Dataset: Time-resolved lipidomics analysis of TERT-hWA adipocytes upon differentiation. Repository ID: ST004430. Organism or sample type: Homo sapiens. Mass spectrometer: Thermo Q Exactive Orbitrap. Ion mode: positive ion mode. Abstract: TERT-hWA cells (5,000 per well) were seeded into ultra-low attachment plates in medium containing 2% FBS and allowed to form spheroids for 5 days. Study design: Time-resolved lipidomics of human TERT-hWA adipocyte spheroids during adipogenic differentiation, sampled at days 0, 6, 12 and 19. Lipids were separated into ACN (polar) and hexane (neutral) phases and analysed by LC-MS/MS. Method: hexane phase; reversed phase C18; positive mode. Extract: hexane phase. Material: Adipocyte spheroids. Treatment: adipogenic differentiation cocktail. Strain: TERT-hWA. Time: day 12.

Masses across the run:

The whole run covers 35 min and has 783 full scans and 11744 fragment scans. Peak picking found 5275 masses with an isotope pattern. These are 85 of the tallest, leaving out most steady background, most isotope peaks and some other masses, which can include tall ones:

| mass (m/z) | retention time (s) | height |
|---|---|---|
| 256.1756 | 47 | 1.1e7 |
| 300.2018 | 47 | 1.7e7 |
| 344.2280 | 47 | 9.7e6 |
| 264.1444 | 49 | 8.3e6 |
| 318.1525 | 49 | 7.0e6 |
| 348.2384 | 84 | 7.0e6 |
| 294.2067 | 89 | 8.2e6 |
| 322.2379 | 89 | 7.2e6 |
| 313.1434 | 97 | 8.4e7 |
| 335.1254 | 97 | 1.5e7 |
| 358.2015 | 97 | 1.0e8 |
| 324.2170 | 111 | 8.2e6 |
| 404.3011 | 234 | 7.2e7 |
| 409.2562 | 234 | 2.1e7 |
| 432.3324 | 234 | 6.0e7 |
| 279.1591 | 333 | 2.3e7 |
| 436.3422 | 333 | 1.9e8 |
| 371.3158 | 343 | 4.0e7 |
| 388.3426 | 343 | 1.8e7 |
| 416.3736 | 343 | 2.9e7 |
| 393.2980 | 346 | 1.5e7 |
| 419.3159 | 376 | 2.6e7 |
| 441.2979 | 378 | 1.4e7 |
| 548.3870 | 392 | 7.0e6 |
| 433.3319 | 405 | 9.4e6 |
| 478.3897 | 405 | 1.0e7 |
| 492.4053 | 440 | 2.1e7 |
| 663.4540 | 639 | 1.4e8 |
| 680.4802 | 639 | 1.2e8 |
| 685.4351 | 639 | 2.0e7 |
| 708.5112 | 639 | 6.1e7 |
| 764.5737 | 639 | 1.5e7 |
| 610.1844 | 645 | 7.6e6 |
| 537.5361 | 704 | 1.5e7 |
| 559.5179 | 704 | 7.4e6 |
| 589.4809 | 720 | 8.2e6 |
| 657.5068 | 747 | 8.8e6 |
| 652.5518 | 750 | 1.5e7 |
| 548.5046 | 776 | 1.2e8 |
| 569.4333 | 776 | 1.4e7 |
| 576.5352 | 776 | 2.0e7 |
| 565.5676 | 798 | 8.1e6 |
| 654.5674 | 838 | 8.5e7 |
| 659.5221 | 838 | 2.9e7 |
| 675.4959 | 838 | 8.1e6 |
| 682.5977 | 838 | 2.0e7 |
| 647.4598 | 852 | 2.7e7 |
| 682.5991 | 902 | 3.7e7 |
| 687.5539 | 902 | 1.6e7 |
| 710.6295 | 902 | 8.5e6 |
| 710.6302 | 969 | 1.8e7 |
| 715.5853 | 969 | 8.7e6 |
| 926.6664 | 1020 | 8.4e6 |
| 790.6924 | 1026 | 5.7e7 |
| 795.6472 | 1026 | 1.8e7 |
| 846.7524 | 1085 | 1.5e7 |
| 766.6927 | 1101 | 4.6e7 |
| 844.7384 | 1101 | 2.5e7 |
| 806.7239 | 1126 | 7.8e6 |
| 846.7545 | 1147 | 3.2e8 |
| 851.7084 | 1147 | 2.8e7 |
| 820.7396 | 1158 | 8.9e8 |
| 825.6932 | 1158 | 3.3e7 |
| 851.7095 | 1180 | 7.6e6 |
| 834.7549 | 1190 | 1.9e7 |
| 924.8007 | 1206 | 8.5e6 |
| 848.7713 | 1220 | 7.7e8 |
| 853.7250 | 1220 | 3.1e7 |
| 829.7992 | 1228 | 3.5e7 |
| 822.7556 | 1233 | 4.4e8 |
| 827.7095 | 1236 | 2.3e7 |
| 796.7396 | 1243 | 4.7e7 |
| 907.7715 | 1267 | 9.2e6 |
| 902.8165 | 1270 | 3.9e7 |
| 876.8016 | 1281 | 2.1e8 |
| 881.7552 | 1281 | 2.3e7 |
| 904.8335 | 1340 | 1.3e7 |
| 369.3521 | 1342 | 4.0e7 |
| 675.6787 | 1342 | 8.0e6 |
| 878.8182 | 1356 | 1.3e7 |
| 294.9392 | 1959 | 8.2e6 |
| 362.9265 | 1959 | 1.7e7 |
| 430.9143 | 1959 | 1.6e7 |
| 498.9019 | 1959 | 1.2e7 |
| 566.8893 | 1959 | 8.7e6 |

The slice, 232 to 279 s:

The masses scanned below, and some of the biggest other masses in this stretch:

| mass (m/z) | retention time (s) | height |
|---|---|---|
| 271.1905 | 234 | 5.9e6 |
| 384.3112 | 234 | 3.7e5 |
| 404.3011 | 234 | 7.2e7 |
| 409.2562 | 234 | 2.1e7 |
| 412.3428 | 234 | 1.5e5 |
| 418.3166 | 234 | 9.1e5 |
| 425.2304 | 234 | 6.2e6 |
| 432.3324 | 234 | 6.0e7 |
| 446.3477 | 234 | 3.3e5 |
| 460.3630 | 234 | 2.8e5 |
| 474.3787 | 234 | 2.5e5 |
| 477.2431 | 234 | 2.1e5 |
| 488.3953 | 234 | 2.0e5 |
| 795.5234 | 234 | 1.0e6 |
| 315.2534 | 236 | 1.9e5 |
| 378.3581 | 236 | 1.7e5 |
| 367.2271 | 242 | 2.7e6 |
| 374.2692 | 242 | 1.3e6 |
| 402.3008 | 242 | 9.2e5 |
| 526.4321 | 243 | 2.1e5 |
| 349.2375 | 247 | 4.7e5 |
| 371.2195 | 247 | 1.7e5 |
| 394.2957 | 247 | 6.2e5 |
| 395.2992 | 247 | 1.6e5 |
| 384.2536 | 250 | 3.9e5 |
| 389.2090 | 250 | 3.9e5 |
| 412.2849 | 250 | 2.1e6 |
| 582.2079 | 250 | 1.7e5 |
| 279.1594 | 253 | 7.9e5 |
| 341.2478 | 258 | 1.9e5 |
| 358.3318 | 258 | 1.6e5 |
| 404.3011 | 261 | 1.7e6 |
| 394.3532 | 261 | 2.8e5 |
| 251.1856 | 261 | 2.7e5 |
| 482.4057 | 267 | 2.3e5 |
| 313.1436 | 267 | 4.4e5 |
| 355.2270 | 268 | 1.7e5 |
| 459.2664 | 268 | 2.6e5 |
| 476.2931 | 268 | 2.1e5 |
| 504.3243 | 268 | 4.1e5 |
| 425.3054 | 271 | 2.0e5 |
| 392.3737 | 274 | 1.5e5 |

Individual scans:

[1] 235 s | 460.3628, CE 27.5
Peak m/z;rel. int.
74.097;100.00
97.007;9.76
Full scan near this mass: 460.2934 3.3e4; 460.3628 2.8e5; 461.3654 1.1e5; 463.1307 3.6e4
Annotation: Composition C23H51NNaO6+; not identified further. This ion alone may not settle the call.
Fragment ions: 74.097: C4H12N+

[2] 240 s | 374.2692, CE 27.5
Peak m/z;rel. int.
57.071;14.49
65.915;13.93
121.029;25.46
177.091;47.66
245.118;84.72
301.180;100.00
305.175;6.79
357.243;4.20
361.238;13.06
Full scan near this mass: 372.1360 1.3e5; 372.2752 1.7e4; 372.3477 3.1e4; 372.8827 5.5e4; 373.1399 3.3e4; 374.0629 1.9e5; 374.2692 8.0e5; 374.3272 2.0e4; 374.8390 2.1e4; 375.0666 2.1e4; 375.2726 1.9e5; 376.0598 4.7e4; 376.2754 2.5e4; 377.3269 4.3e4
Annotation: Ion C23H36NO3+, likely [M+NH4]+ of C23H32O3; structure open.
Fragment ions: 57.071: C4H9+ | 121.029: C7H5O2+ | 177.091: C11H13O2+ | 245.118: C15H17O3+ | 301.180: C19H25O3+ loss of C4H11N | 357.243: C23H33O3+ loss of NH3

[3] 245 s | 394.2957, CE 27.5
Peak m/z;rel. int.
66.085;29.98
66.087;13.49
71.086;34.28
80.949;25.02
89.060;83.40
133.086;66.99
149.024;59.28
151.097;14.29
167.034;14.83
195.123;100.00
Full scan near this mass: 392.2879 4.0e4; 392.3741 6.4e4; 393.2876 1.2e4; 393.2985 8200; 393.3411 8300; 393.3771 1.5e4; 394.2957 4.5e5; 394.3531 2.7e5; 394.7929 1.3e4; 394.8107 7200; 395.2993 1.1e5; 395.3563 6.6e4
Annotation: Small ions: 89.060 C4H9O2+, 71.086 C5H11+. Possible markers: 89.060 (polyethylene glycol unit).

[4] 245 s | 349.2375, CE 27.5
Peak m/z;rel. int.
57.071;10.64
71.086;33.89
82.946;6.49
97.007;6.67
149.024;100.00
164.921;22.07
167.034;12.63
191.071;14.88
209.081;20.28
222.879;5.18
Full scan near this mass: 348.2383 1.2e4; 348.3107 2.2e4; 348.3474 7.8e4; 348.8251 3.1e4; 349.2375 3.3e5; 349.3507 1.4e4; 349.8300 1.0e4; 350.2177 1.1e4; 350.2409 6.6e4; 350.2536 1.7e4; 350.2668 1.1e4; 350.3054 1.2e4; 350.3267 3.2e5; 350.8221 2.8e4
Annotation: Ion C21H33O4+, likely [M+H]+ of C21H32O4; structure open.
Fragment ions: 57.071: C4H9+ | 71.086: C5H11+ | 149.024: C8H5O3+ | 167.034: C8H7O4+ | 191.071: C11H11O3+ | 209.081: C11H13O4+

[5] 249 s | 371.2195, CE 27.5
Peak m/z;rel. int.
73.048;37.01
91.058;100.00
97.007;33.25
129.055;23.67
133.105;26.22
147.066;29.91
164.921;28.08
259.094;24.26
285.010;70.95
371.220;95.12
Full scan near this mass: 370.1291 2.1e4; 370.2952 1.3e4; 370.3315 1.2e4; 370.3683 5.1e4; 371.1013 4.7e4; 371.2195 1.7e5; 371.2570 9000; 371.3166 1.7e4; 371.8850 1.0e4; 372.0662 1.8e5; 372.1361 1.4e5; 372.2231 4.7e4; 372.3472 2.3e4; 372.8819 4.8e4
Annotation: Elutes with scan 4, and the two masses fit one molecule, C21H32O4, as [M+H]+ there and [M+Na]+ here. So this ion is probably C21H32NaO4+.

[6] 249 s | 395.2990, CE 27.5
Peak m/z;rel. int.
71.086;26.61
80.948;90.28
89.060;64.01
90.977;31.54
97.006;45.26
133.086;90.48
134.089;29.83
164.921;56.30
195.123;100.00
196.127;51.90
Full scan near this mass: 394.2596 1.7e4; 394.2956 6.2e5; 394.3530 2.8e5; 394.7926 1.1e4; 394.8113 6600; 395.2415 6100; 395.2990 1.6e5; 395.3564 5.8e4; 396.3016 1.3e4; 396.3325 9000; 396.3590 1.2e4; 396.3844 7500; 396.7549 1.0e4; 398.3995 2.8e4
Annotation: Small ions: 89.060 C4H9O2+, 71.086 C5H11+. Possible markers: 89.060 (polyethylene glycol unit).

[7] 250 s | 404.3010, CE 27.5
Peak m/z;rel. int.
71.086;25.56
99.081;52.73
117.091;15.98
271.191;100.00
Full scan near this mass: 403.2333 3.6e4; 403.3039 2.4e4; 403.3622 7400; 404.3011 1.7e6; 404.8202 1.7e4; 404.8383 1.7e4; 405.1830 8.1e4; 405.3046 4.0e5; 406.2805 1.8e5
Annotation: Composition C21H42NO6+; not identified further.
Fragment ions: 71.086: C5H11+ | 99.081: C6H11O+ | 117.091: C6H13O2+ | 271.191: C15H27O4+

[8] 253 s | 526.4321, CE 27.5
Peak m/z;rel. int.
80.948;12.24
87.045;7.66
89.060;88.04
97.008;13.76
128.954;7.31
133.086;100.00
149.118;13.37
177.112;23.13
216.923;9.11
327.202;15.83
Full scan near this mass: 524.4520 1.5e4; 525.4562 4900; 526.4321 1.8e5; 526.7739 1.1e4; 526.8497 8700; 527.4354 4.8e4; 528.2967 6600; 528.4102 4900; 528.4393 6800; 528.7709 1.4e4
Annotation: Ion C27H60NO8+, likely [M+NH4]+ of C27H56O8; structure open.
Ranked candidates for C27H56O8 [M+NH4]+: CCCCCCCCCCCCCOCCOCCOCCOCCOCCOCCOCCO (27%) | CC(C)CCCCCCCCCCOCCOCCOCCOCCOCCOCCOCCO (7%) | CCCCCCCCCCCC(C)OCCOCCOCCOCCOCCOCCOCCO (in silico) (4%) | something else (62%)
Fragment ions: 87.045: C4H7O2+ | 149.118: C7H17O3+ | 327.202: C14H31O8+

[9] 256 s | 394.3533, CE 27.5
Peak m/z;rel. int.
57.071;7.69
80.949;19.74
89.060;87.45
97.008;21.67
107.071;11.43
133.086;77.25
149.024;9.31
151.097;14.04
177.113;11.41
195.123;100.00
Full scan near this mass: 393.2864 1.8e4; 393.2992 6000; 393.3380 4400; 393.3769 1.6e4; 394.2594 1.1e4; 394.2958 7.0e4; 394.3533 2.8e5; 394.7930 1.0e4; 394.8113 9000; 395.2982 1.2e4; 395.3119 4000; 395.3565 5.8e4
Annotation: Ion C21H48NO5+, likely [M+NH4]+ of C21H44O5; structure open.
Ranked candidates for C21H44O5 [M+NH4]+: 2-[2-[2-(2-tridecoxyethoxy)ethoxy]ethoxy]ethanol, CCCCCCCCCCCCCOCCOCCOCCOCCO (13%) | 2-[2-[2-(2-tridecan-7-yloxyethoxy)ethoxy]ethoxy]ethanol, CCCCCCC(CCCCCC)OCCOCCOCCOCCO (6%) | CCCCCCCCCCCC(C)OCCOCCOCCOCCO (in silico) (4%) | something else (77%)
Fragment ions: 57.071: C4H9+ | 107.071: C4H11O3+ | 151.097: C6H15O4+ | 195.123: C8H19O5+

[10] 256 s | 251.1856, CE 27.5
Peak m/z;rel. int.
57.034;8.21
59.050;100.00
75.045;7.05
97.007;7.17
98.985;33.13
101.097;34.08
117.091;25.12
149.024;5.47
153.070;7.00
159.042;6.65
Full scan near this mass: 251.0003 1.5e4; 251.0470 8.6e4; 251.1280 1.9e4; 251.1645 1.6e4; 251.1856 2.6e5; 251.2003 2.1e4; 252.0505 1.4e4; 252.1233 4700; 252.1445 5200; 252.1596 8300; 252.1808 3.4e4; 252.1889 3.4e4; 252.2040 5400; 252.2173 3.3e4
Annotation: Ion C12H27O5+, likely [M+H]+ of C12H26O5; structure open.
Ranked candidates for C12H26O5 [M+H]+: Tetrapropylene glycol, CC(O)COC(C)COC(C)COC(C)CO (31%) | 1-[2-[2-(2-hydroxypropoxy)propoxy]propoxy]propan-2-ol, CC(O)COCC(C)OCC(C)OCC(C)O (6%) | 3-[3-[3-(3-hydroxypropoxy)propoxy]propoxy]propan-1-ol, OCCCOCCCOCCCOCCCO (5%) | CC(O)COC(C)COCC(C)OCC(C)O (3%) | something else (55%)
Fragment ions: 57.034: C3H5O+ | 59.050: C3H7O+ | 75.045: C3H7O2+ | 101.097: C6H13O+ | 117.091: C6H13O2+

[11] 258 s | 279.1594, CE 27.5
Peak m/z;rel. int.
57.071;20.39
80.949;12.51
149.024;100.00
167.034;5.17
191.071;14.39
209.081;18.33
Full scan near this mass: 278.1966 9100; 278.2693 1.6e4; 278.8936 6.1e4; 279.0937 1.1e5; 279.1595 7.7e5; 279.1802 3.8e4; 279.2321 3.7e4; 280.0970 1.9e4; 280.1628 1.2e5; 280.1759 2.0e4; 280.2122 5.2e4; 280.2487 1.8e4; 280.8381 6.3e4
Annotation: Ion C16H23O4+, likely [M+H]+ of C16H22O4; structure open. Likely class: Benzene and substituted derivatives.
Ranked candidates for C16H22O4 [M+H]+: 2-O-pentan-2-yl 1-O-propyl benzene-1,2-dicarboxylate, CCCOC(=O)c1ccccc1C(=O)OC(C)CCC (6%) | Dibutyl phthalate, CCCCOC(=O)c1ccccc1C(=O)OCCCC (4%) | Diisobutyl phthalate, CC(C)COC(=O)c1ccccc1C(=O)OCC(C)C (3%) | something else (87%)
Fragment ions: 57.071: C4H9+ | 149.024: C8H5O3+ | 167.034: C8H7O4+ | 191.071: C11H11O3+ loss of C5H12O | 209.081: C11H13O4+ loss of C5H10

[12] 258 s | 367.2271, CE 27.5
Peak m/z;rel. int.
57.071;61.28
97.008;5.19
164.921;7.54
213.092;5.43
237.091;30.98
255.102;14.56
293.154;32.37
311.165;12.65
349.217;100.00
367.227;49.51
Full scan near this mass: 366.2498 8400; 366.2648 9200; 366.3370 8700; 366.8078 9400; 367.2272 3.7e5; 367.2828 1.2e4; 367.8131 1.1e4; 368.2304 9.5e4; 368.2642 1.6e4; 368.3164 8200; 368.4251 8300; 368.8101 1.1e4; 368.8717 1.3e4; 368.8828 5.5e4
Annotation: Composition C24H31O3+; not identified further.
Fragment ions: 57.071: C4H9+ | 213.092: C14H13O2+ | 237.091: C16H13O2+ | 255.102: C16H15O3+ | 293.154: C20H21O2+ loss of C4H10O | 311.165: C20H23O3+ loss of C4H8 | 349.217: C24H29O2+ loss of H2O | 367.227: precursor

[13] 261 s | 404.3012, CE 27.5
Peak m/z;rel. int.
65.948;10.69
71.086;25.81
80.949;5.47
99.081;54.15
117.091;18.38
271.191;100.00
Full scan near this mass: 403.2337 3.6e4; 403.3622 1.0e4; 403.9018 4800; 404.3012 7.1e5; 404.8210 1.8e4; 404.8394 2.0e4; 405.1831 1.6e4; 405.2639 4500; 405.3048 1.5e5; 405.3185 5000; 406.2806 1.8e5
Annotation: Composition C21H42NO6+; not identified further.
Fragment ions: 71.086: C5H11+ | 99.081: C6H11O+ | 117.091: C6H13O2+ | 271.191: C15H27O4+

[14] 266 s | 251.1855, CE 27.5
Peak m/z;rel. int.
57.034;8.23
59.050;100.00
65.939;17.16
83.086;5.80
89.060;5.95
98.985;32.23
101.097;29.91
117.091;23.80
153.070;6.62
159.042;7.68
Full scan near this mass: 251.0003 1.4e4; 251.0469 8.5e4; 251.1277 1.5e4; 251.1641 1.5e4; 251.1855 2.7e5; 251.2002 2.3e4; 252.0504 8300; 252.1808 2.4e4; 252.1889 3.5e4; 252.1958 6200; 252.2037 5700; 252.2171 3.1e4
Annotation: Ion C12H27O5+, likely [M+H]+ of C12H26O5; structure open.
Ranked candidates for C12H26O5 [M+H]+: Tetrapropylene glycol, CC(O)COC(C)COC(C)COC(C)CO (31%) | 1-[2-[2-(2-hydroxypropoxy)propoxy]propoxy]propan-2-ol, CC(O)COCC(C)OCC(C)OCC(C)O (6%) | 3-[3-[3-(3-hydroxypropoxy)propoxy]propoxy]propan-1-ol, OCCCOCCCOCCCOCCCO (5%) | CC(O)COC(C)COCC(C)OCC(C)O (3%) | something else (55%)
Fragment ions: 57.034: C3H5O+ | 59.050: C3H7O+ | 83.086: C6H11+ | 89.060: C4H9O2+ | 101.097: C6H13O+ | 117.091: C6H13O2+

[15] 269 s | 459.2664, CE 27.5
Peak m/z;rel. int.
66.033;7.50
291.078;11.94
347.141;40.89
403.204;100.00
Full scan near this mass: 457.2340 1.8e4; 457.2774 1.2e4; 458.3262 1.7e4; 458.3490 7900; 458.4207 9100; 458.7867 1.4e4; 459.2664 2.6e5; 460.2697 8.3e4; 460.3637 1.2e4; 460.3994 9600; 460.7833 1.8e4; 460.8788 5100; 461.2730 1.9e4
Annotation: Tentative composition C27H40O4P+.
Fragment ions: 291.078: C15H16O4P+ | 347.141: C19H24O4P+ | 403.204: C23H32O4P+ loss of C4H8

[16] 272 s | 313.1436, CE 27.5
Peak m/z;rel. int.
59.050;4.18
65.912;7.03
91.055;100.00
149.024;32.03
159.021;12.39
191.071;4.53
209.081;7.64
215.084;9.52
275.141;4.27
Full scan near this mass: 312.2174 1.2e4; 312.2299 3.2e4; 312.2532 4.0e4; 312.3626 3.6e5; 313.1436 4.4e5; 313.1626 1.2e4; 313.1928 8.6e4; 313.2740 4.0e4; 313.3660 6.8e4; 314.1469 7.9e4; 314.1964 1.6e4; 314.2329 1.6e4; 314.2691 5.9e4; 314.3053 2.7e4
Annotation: Likely Benzyl butyl phthalate, CCCCOC(=O)c1ccccc1C(=O)OCc1ccccc1 or a close isomer (C19H20O4, [M+H]+).
Fragment ions: 59.050: C3H7O+ | 91.055: C7H7+ | 149.024: C8H5O3+ | 191.071: C11H11O3+ | 209.081: C11H13O4+

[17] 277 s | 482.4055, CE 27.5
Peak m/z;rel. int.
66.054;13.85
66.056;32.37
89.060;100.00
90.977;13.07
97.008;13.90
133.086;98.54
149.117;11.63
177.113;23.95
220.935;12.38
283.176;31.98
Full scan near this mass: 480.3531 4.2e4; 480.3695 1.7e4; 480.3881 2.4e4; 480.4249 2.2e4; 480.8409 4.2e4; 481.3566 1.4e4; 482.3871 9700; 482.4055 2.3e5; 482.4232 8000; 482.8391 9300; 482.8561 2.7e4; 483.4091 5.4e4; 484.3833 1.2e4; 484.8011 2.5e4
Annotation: Ion C25H56NO7+, likely [M+NH4]+ of C25H52O7; structure open.
Ranked candidates for C25H52O7 [M+NH4]+: CCCCCCCCCCCCCOCCOCCOCCOCCOCCOCCO (27%) | CCCCCCCCCCCC(C)OCCOCCOCCOCCOCCOCCO (in silico) (8%) | something else (65%)
Fragment ions: 149.117: C7H17O3+ | 283.176: C12H27O7+

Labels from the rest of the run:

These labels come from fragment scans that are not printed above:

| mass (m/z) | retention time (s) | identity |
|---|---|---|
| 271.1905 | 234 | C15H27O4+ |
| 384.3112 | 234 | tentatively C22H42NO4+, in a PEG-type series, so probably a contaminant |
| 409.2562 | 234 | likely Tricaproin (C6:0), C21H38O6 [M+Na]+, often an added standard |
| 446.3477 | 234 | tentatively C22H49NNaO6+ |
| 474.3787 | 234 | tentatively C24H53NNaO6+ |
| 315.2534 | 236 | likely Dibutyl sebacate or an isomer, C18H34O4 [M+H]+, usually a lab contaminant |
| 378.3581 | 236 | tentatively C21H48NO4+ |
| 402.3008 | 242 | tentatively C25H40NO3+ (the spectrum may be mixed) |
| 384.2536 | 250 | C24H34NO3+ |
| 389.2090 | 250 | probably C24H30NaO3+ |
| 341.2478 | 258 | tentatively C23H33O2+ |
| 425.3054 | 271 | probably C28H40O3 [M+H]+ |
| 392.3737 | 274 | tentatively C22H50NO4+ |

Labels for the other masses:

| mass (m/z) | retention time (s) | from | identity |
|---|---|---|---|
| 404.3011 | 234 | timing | probably [M+NH4]+ of the molecule that gives 409.2562 (likely Tricaproin (C6:0)), often an added standard |
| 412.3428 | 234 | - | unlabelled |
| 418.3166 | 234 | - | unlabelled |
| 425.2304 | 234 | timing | probably [M+K]+ of the molecule that gives 409.2562 (likely Tricaproin (C6:0)), often an added standard |
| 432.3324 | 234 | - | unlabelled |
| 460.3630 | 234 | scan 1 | probably C23H51NNaO6+ |
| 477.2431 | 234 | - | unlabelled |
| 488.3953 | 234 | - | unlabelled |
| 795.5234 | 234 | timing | probably [2M+Na]+ of the molecule that gives 409.2562 (likely Tricaproin (C6:0)), often an added standard |
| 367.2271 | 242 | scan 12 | C24H31O3+ |
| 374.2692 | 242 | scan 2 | probably C23H32O3 [M+NH4]+ |
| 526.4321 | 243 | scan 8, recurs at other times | probably C27H56O8 [M+NH4]+ (perhaps background, or a peak's tail) |
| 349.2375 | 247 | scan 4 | probably C21H32O4 [M+H]+ |
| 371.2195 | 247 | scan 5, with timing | probably [M+Na]+ of the molecule that gives 349.2375 (C21H32O4) |
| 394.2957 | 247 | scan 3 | unlabelled |
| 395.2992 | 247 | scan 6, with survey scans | probably an isotope peak of 394.2957 |
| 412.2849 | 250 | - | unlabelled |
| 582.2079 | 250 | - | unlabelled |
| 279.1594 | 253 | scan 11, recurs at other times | probably C16H22O4 [M+H]+ (perhaps background, or a peak's tail) |
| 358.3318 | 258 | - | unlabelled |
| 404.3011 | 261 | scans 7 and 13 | C21H42NO6+ |
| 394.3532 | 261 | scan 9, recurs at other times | probably C21H44O5 [M+NH4]+ (perhaps background, or a peak's tail) |
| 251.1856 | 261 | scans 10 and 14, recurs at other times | probably C12H26O5 [M+H]+ (perhaps background, or a peak's tail) |
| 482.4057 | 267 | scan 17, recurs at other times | probably C25H52O7 [M+NH4]+ (perhaps background, or a peak's tail) |
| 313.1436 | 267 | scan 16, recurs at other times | likely Benzyl butyl phthalate or an isomer, C19H20O4 [M+H]+, usually a lab contaminant (perhaps background, or a peak's tail) |
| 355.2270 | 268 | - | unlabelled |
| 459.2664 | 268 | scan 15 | tentatively C27H40O4P+ |
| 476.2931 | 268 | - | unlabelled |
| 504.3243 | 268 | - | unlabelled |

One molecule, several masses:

- At 234 s, 4 masses probably come from one molecule, likely Tricaproin (C6:0) (C21H38O6), often an added standard: 409.2562 [M+Na]+, 404.3011 [M+NH4]+, 425.2304 [M+K]+ and 795.5234 [2M+Na]+.
- At 247 s, 2 masses probably come from one molecule, C21H32O4: 349.2375 [M+H]+ and 371.2195 [M+Na]+.